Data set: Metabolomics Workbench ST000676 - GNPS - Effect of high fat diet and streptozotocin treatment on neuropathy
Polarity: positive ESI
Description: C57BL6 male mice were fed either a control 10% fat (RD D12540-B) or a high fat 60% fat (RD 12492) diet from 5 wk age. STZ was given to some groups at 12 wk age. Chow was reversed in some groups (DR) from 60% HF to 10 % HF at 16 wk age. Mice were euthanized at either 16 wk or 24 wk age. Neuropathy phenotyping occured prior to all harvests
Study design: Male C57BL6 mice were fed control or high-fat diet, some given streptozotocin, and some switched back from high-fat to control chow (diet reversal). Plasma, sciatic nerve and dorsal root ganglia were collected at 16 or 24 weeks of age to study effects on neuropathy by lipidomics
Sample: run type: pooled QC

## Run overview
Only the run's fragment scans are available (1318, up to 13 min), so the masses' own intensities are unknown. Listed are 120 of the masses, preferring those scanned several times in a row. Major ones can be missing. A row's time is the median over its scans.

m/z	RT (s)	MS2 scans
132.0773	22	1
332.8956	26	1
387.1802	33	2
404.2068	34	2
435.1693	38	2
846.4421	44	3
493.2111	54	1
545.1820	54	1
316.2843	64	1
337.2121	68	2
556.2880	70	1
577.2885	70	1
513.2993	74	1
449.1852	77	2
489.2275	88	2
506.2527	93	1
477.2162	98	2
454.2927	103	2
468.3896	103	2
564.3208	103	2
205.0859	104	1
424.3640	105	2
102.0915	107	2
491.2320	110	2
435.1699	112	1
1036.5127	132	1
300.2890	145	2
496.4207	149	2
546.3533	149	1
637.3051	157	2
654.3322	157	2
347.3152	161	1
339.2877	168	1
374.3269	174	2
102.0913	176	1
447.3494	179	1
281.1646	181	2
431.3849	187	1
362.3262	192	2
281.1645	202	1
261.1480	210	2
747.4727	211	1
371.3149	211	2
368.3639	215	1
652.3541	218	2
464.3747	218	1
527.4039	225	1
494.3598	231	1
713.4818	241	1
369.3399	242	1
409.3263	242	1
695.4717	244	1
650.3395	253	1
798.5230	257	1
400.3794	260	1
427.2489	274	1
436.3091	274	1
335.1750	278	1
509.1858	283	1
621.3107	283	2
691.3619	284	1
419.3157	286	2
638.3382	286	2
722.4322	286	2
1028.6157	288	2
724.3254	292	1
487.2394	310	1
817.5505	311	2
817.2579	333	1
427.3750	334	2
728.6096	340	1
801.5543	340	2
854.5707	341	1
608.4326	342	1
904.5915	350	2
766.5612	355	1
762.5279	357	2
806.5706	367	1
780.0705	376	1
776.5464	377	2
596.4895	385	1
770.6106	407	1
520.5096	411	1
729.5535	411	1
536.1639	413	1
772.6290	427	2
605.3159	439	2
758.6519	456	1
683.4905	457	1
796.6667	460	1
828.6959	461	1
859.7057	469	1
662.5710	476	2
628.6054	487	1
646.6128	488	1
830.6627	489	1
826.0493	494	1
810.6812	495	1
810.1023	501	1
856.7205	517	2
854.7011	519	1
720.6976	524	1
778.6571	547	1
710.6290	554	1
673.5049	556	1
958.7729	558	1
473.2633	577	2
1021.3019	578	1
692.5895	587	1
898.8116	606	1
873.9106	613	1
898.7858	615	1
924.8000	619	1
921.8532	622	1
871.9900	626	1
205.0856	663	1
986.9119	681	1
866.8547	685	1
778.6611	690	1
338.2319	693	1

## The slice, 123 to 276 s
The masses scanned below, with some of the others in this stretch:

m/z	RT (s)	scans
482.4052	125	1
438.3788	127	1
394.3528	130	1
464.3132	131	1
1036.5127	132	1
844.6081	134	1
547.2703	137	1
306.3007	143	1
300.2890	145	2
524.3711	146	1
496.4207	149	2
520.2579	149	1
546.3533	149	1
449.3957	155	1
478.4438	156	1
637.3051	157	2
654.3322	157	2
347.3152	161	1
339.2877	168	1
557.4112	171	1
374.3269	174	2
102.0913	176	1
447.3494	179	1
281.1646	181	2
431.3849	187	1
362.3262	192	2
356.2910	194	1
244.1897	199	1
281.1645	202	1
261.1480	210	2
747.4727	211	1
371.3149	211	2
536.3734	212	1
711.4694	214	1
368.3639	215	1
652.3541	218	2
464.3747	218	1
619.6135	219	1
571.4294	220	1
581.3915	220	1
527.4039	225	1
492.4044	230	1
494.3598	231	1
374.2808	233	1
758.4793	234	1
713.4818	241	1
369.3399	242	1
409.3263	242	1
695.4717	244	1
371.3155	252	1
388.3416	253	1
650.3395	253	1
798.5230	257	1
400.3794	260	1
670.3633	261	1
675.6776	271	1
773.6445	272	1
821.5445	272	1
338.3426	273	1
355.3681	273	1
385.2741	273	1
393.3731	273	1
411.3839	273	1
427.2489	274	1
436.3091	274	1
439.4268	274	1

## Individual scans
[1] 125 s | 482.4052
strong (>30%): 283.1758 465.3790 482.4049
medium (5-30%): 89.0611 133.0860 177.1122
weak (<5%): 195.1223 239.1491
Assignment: C25H56NO7+; most likely C25H52O7 as [M+NH4]+. No structure assigned.
Ranked candidates for C25H52O7 [M+NH4]+:
- CCCCCCCCCCCCCOCCOCCOCCOCCOCCOCCO (22%)
- CCCCCCCCCCCC(C)OCCOCCOCCOCCOCCOCCO (in silico) (10%)
- not listed (68%)
Peak formulas, by exact mass:
- 239.1491 C10H23O6+
- 283.1758 C12H27O7+
- 465.3790 C25H53O7+ (NH3 lost)
- 482.4049 C25H56NO7+ (precursor)

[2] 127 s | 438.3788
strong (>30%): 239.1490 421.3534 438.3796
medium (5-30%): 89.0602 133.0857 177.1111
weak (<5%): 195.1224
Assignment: C23H52NO6+; most likely C23H48O6 as [M+NH4]+. No structure assigned. Class: Organooxygen compounds.
Ranked candidates for C23H48O6 [M+NH4]+:
- 2-[2-[2-[2-(2-tridecoxyethoxy)ethoxy]ethoxy]ethoxy]ethanol, CCCCCCCCCCCCCOCCOCCOCCOCCOCCO (20%)
- CCCCCCCCCCCC(C)OCCOCCOCCOCCOCCO (in silico) (8%)
- CC(C)CC(C)CCCC(C)CCOCCOCCOCCOCCOCCO (3%)
- not listed (69%)
Peak formulas, by exact mass:
- 239.1490 C10H23O6+
- 421.3534 C23H49O6+ (NH3 lost)
- 438.3796 C23H52NO6+ (precursor)

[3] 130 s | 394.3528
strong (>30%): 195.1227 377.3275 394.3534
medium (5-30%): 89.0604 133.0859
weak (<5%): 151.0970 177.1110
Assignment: C21H48NO5+; most likely C21H44O5 as [M+NH4]+. No structure assigned. Class: Organooxygen compounds.
Ranked candidates for C21H44O5 [M+NH4]+:
- 2-[2-[2-(2-tridecoxyethoxy)ethoxy]ethoxy]ethanol, CCCCCCCCCCCCCOCCOCCOCCOCCO (26%)
- 2-[2-[2-[2-(11-methyldodecoxy)ethoxy]ethoxy]ethoxy]ethanol, CC(C)CCCCCCCCCCOCCOCCOCCOCCO (3%)
- not listed (71%)
Peak formulas, by exact mass:
- 151.0970 C6H15O4+
- 195.1227 C8H19O5+
- 377.3275 C21H45O5+ (NH3 lost)
- 394.3534 C21H48NO5+ (precursor)

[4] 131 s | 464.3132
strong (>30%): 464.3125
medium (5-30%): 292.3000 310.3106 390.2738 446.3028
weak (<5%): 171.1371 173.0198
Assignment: Lipid LPE O-18:2 (C23H46NO6P, [M+H]+); chains and positions are not fixed.
Peak formulas, by exact mass:
- 292.3000 C20H38N+
- 310.3106 C20H40NO+
- 390.2738 C20H41NO4P+ (C3H6O2 lost)
- 446.3028 C23H45NO5P+ (H2O lost)
- 464.3125 C23H47NO6P+ (precursor)

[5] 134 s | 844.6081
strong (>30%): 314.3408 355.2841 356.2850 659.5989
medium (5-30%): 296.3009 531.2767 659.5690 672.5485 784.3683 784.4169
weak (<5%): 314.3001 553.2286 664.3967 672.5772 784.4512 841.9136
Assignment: Lipid: PS 40:2 (C46H86NO10P, [M+H]+).
Peak formulas, by exact mass:
- 314.3408 C20H44NO+
- 355.2841 C21H39O4+
- 659.5989 C43H79O4+

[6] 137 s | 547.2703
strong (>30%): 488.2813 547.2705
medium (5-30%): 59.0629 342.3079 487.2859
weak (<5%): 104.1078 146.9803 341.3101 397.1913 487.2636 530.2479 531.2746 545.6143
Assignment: Best ion formula, uncertain: C25H45N2O7P2+. This ion alone may not settle the call.

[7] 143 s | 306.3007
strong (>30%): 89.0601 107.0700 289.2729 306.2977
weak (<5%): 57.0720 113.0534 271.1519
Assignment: C17H40NO3+; most likely C17H36O3 as [M+NH4]+. No structure assigned.
Ranked candidates for C17H36O3 [M+NH4]+:
- 2-(2-tridecoxyethoxy)ethanol, CCCCCCCCCCCCCOCCOCCO (44%)
- 2-[2-(11-methyldodecoxy)ethoxy]ethanol, CC(C)CCCCCCCCCCOCCOCCO (3%)
- not listed (53%)
Peak formulas, by exact mass:
- 107.0700 C4H11O3+
- 289.2729 C17H37O3+ (NH3 lost)
- 306.2977 C17H40NO3+ (precursor)

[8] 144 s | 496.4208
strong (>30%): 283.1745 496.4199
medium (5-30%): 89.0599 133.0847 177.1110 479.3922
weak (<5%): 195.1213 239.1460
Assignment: C26H58NO7+; most likely C26H54O7 as [M+NH4]+. No structure assigned.
Peak formulas, by exact mass:
- 283.1745 C12H27O7+
- 479.3922 C26H55O7+ (NH3 lost)
- 496.4199 C26H58NO7+ (precursor)

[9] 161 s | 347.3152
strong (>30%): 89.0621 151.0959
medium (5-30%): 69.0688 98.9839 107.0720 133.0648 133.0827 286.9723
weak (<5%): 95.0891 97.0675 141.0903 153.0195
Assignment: C20H43O4+; most likely C20H42O4 as [M+H]+. No structure assigned. Class: Organooxygen compounds.
Ranked candidates for C20H42O4 [M+H]+:
- 2-[2-(2-tetradecoxyethoxy)ethoxy]ethanol, CCCCCCCCCCCCCCOCCOCCOCCO (52%)
- 2-[2-(2-tetradecan-2-yloxyethoxy)ethoxy]ethanol, CCCCCCCCCCCCC(C)OCCOCCOCCO (6%)
- not listed (42%)
Peak formulas, by exact mass:
- 69.0688 C5H9+
- 151.0959 C6H15O4+

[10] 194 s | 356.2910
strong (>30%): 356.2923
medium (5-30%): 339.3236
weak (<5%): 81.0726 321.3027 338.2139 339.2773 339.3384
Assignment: Best ion formula, uncertain: C22H39NNaO+. This ion alone may not settle the call.

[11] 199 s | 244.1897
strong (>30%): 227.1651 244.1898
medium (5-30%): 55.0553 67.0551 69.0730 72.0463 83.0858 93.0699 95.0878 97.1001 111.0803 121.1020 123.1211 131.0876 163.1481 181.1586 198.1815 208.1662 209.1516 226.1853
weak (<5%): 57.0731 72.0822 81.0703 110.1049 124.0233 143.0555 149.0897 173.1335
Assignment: The ion is C13H26NO3+. This ion alone may not settle the call.
Peak formulas, by exact mass:
- 81.0703 C6H9+
- 83.0858 C6H11+
- 93.0699 C7H9+
- 97.1001 C7H13+
- 111.0803 C7H11O+
- 163.1481 C12H19+
- 181.1586 C12H21O+ (CH5NO2 lost)
- 227.1651 C13H23O3+ (NH3 lost)
- 244.1898 C13H26NO3+ (precursor)

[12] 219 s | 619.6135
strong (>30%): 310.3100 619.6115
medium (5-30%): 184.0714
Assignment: The ion is C40H79N2O2+.
Peak formulas, by exact mass:
- 310.3100 C20H40NO+
- 619.6115 C40H79N2O2+ (precursor)

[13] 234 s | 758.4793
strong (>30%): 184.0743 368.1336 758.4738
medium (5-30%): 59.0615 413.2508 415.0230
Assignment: Precursor ion composition C43H69NO8P+; no structure assigned.

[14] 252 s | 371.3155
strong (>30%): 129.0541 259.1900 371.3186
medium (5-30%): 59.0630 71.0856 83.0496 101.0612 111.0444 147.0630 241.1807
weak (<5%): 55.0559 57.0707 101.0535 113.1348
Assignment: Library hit: Di(2-ethylhexyl) adipate; C22H42O4; [M+H]+; CCCCC(CC)COC(=O)CCCCC(=O)OCC(CC)CCCC.
Peak formulas, by exact mass:
- 57.0707 C4H9+ from *CCCC
- 71.0856 C5H11+
- 83.0496 C5H7O+
- 111.0444 C6H7O2+
- 129.0541 C6H9O3+
- 241.1807 C14H25O3+ from *C(=O)CCCCC(=O)OCC(CC)CCCC
- 259.1900 C14H27O4+ from *OC(=O)CCCCC(=O)OCC(CC)CCCC
- 371.3186 C22H43O4+ (precursor)

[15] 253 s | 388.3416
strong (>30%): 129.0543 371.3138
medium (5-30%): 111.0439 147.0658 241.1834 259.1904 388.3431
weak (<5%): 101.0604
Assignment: Elutes with scan 14, and the two masses fit one molecule, C22H42O4, as [M+H]+ there and [M+NH4]+ here. The ion is then C22H46NO4+.
Peak formulas, by exact mass:
- 101.0604 C5H9O2+
- 111.0439 C6H7O2+
- 129.0543 C6H9O3+
- 147.0658 C6H11O4+
- 259.1904 C14H27O4+
- 371.3138 C22H43O4+ (NH3 lost)
- 388.3431 C22H46NO4+ (precursor)

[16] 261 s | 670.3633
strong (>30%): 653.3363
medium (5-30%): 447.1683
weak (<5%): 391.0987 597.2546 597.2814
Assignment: Neutral losses: NH3 to 653.3363.

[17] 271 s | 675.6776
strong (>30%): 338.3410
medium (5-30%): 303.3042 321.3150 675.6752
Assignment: The ion is C44H87N2O2+.
Peak formulas, by exact mass:
- 303.3042 C22H39+
- 321.3150 C22H41O+
- 338.3410 C22H44NO+
- 675.6752 C44H87N2O2+ (precursor)

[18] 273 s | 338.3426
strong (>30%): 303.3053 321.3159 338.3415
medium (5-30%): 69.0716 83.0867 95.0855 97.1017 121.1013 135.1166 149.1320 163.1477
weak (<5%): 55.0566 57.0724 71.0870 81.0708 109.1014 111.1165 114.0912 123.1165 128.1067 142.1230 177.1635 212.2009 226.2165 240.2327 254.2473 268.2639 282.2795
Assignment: The ion is C22H44NO+.
Peak formulas, by exact mass:
- 95.0855 C7H11+
- 97.1017 C7H13+
- 109.1014 C8H13+
- 111.1165 C8H15+
- 114.0912 C6H12NO+
- 121.1013 C9H13+
- 123.1165 C9H15+
- 128.1067 C7H14NO+
- 135.1166 C10H15+
- 142.1230 C8H16NO+
- 149.1320 C11H17+
- 163.1477 C12H19+
- 177.1635 C13H21+
- 212.2009 C13H26NO+
- 226.2165 C14H28NO+
- 240.2327 C15H30NO+ (C7H14 lost)
- 254.2473 C16H32NO+ (C6H12 lost)
- 268.2639 C17H34NO+ (C5H10 lost)
- 282.2795 C18H36NO+ (C4H8 lost)
- 303.3053 C22H39+ (H2O + NH3 lost)
- 321.3159 C22H41O+ (NH3 lost)
- 338.3415 C22H44NO+ (precursor)

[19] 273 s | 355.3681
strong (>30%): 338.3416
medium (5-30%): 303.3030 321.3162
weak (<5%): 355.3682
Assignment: Best ion formula, uncertain: C22H47N2O+.
Peak formulas, by exact mass:
- 338.3416 C22H44NO+ (NH3 lost)
- 355.3682 C22H47N2O+ (precursor)

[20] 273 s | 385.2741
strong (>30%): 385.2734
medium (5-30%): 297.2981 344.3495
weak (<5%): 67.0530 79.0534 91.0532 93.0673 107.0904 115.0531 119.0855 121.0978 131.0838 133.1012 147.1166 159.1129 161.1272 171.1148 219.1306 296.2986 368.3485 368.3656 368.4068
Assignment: Small ions: 147.1166 C11H15+, 119.0855 C9H11+, 91.0532 C7H7+, 79.0534 C6H7+.

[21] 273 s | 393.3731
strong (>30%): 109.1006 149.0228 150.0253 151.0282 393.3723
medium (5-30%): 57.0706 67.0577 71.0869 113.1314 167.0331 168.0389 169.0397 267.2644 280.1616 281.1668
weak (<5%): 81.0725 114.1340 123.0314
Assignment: Small ions: 113.1314 C8H17+, 109.1006 C8H13+, 57.0706 C4H9+.

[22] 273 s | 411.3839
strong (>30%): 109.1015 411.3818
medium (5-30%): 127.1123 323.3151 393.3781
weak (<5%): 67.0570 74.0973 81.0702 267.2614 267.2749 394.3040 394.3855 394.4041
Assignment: The ion is C26H51O3+. A better scan would help confirm this.
Peak formulas, by exact mass:
- 81.0702 C6H9+
- 109.1015 C8H13+
- 127.1123 C8H15O+
- 411.3818 C26H51O3+ (precursor)

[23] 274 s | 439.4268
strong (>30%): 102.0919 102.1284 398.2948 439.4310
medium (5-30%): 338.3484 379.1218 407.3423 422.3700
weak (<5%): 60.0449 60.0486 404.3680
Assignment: Small ions: 102.1284 C6H16N+, 102.0919 C5H12NO+, 60.0449 C2H6NO+.

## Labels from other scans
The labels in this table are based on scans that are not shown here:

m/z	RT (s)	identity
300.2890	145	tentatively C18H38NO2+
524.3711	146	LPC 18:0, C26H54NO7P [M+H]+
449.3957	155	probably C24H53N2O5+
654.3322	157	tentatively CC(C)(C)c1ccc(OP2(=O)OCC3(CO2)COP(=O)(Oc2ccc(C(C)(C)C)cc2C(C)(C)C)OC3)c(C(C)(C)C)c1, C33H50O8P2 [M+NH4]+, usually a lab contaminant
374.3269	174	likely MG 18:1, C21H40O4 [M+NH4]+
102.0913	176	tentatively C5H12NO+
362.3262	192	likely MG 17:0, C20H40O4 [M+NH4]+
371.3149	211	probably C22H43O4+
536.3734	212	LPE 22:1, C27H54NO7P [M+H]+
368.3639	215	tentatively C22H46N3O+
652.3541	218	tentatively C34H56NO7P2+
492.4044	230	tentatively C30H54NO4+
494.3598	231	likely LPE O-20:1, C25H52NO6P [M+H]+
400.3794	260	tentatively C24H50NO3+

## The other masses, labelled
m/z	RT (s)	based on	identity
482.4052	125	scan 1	probably C25H52O7 [M+NH4]+, in a PEG-type series, so probably a contaminant
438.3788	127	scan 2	probably C23H48O6 [M+NH4]+, in a PEG-type series, so probably a contaminant
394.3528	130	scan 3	probably C21H44O5 [M+NH4]+, in a PEG-type series, so probably a contaminant
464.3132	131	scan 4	LPE O-18:2, C23H46NO6P [M+H]+
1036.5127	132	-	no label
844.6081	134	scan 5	PS 40:2, C46H86NO10P [M+H]+
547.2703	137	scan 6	tentatively C25H45N2O7P2+
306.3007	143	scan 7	probably C17H36O3 [M+NH4]+, in a PEG-type series, so probably a contaminant
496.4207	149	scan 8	probably C26H54O7 [M+NH4]+, in a PEG-type series, so probably a contaminant
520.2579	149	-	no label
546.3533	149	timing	probably [M+Na]+ of the molecule that gives 524.3711 (LPC 18:0)
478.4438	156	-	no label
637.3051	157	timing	probably [M+H]+ of the molecule that gives 654.3322 (C33H50O8P2), usually a lab contaminant
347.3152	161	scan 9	probably C20H42O4 [M+H]+
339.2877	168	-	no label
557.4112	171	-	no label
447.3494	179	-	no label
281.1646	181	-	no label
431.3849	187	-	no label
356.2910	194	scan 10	tentatively C22H39NNaO+
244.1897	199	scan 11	probably C13H26NO3+
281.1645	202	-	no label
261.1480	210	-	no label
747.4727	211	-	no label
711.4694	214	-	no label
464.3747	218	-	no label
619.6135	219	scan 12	C40H79N2O2+
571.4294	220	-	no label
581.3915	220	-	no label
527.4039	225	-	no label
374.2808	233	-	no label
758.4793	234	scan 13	C43H69NO8P+
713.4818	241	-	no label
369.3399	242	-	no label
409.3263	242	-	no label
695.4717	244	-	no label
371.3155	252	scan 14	putatively Di(2-ethylhexyl) adipate, C22H42O4 [M+H]+, usually a lab contaminant
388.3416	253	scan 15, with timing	probably [M+NH4]+ of the molecule that gives 371.3155 (putatively Di(2-ethylhexyl) adipate), usually a lab contaminant
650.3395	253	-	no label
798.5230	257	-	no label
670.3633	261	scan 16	no label
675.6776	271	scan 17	C44H87N2O2+
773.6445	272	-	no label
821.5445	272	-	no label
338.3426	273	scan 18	C22H44NO+
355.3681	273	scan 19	tentatively C22H47N2O+
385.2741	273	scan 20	no label
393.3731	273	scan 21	no label
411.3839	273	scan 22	probably C26H51O3+
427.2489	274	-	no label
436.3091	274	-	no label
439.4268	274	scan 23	no label

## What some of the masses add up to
- At 146 s, 2 masses probably come from one molecule, LPC 18:0 (C26H54NO7P): 524.3711 [M+H]+ and 546.3533 [M+Na]+.
- At 157 s, 2 masses probably come from one molecule, tentatively CC(C)(C)c1ccc(OP2(=O)OCC3(CO2)COP(=O)(Oc2ccc(C(C)(C)C)cc2C(C)(C)C)OC3)c(C(C)(C)C)c1 (C33H50O8P2), usually a lab contaminant: 654.3322 [M+NH4]+ and 637.3051 [M+H]+.
- At 252 s, 2 masses probably come from one molecule, putatively Di(2-ethylhexyl) adipate (C22H42O4), usually a lab contaminant: 371.3155 [M+H]+ and 388.3416 [M+NH4]+.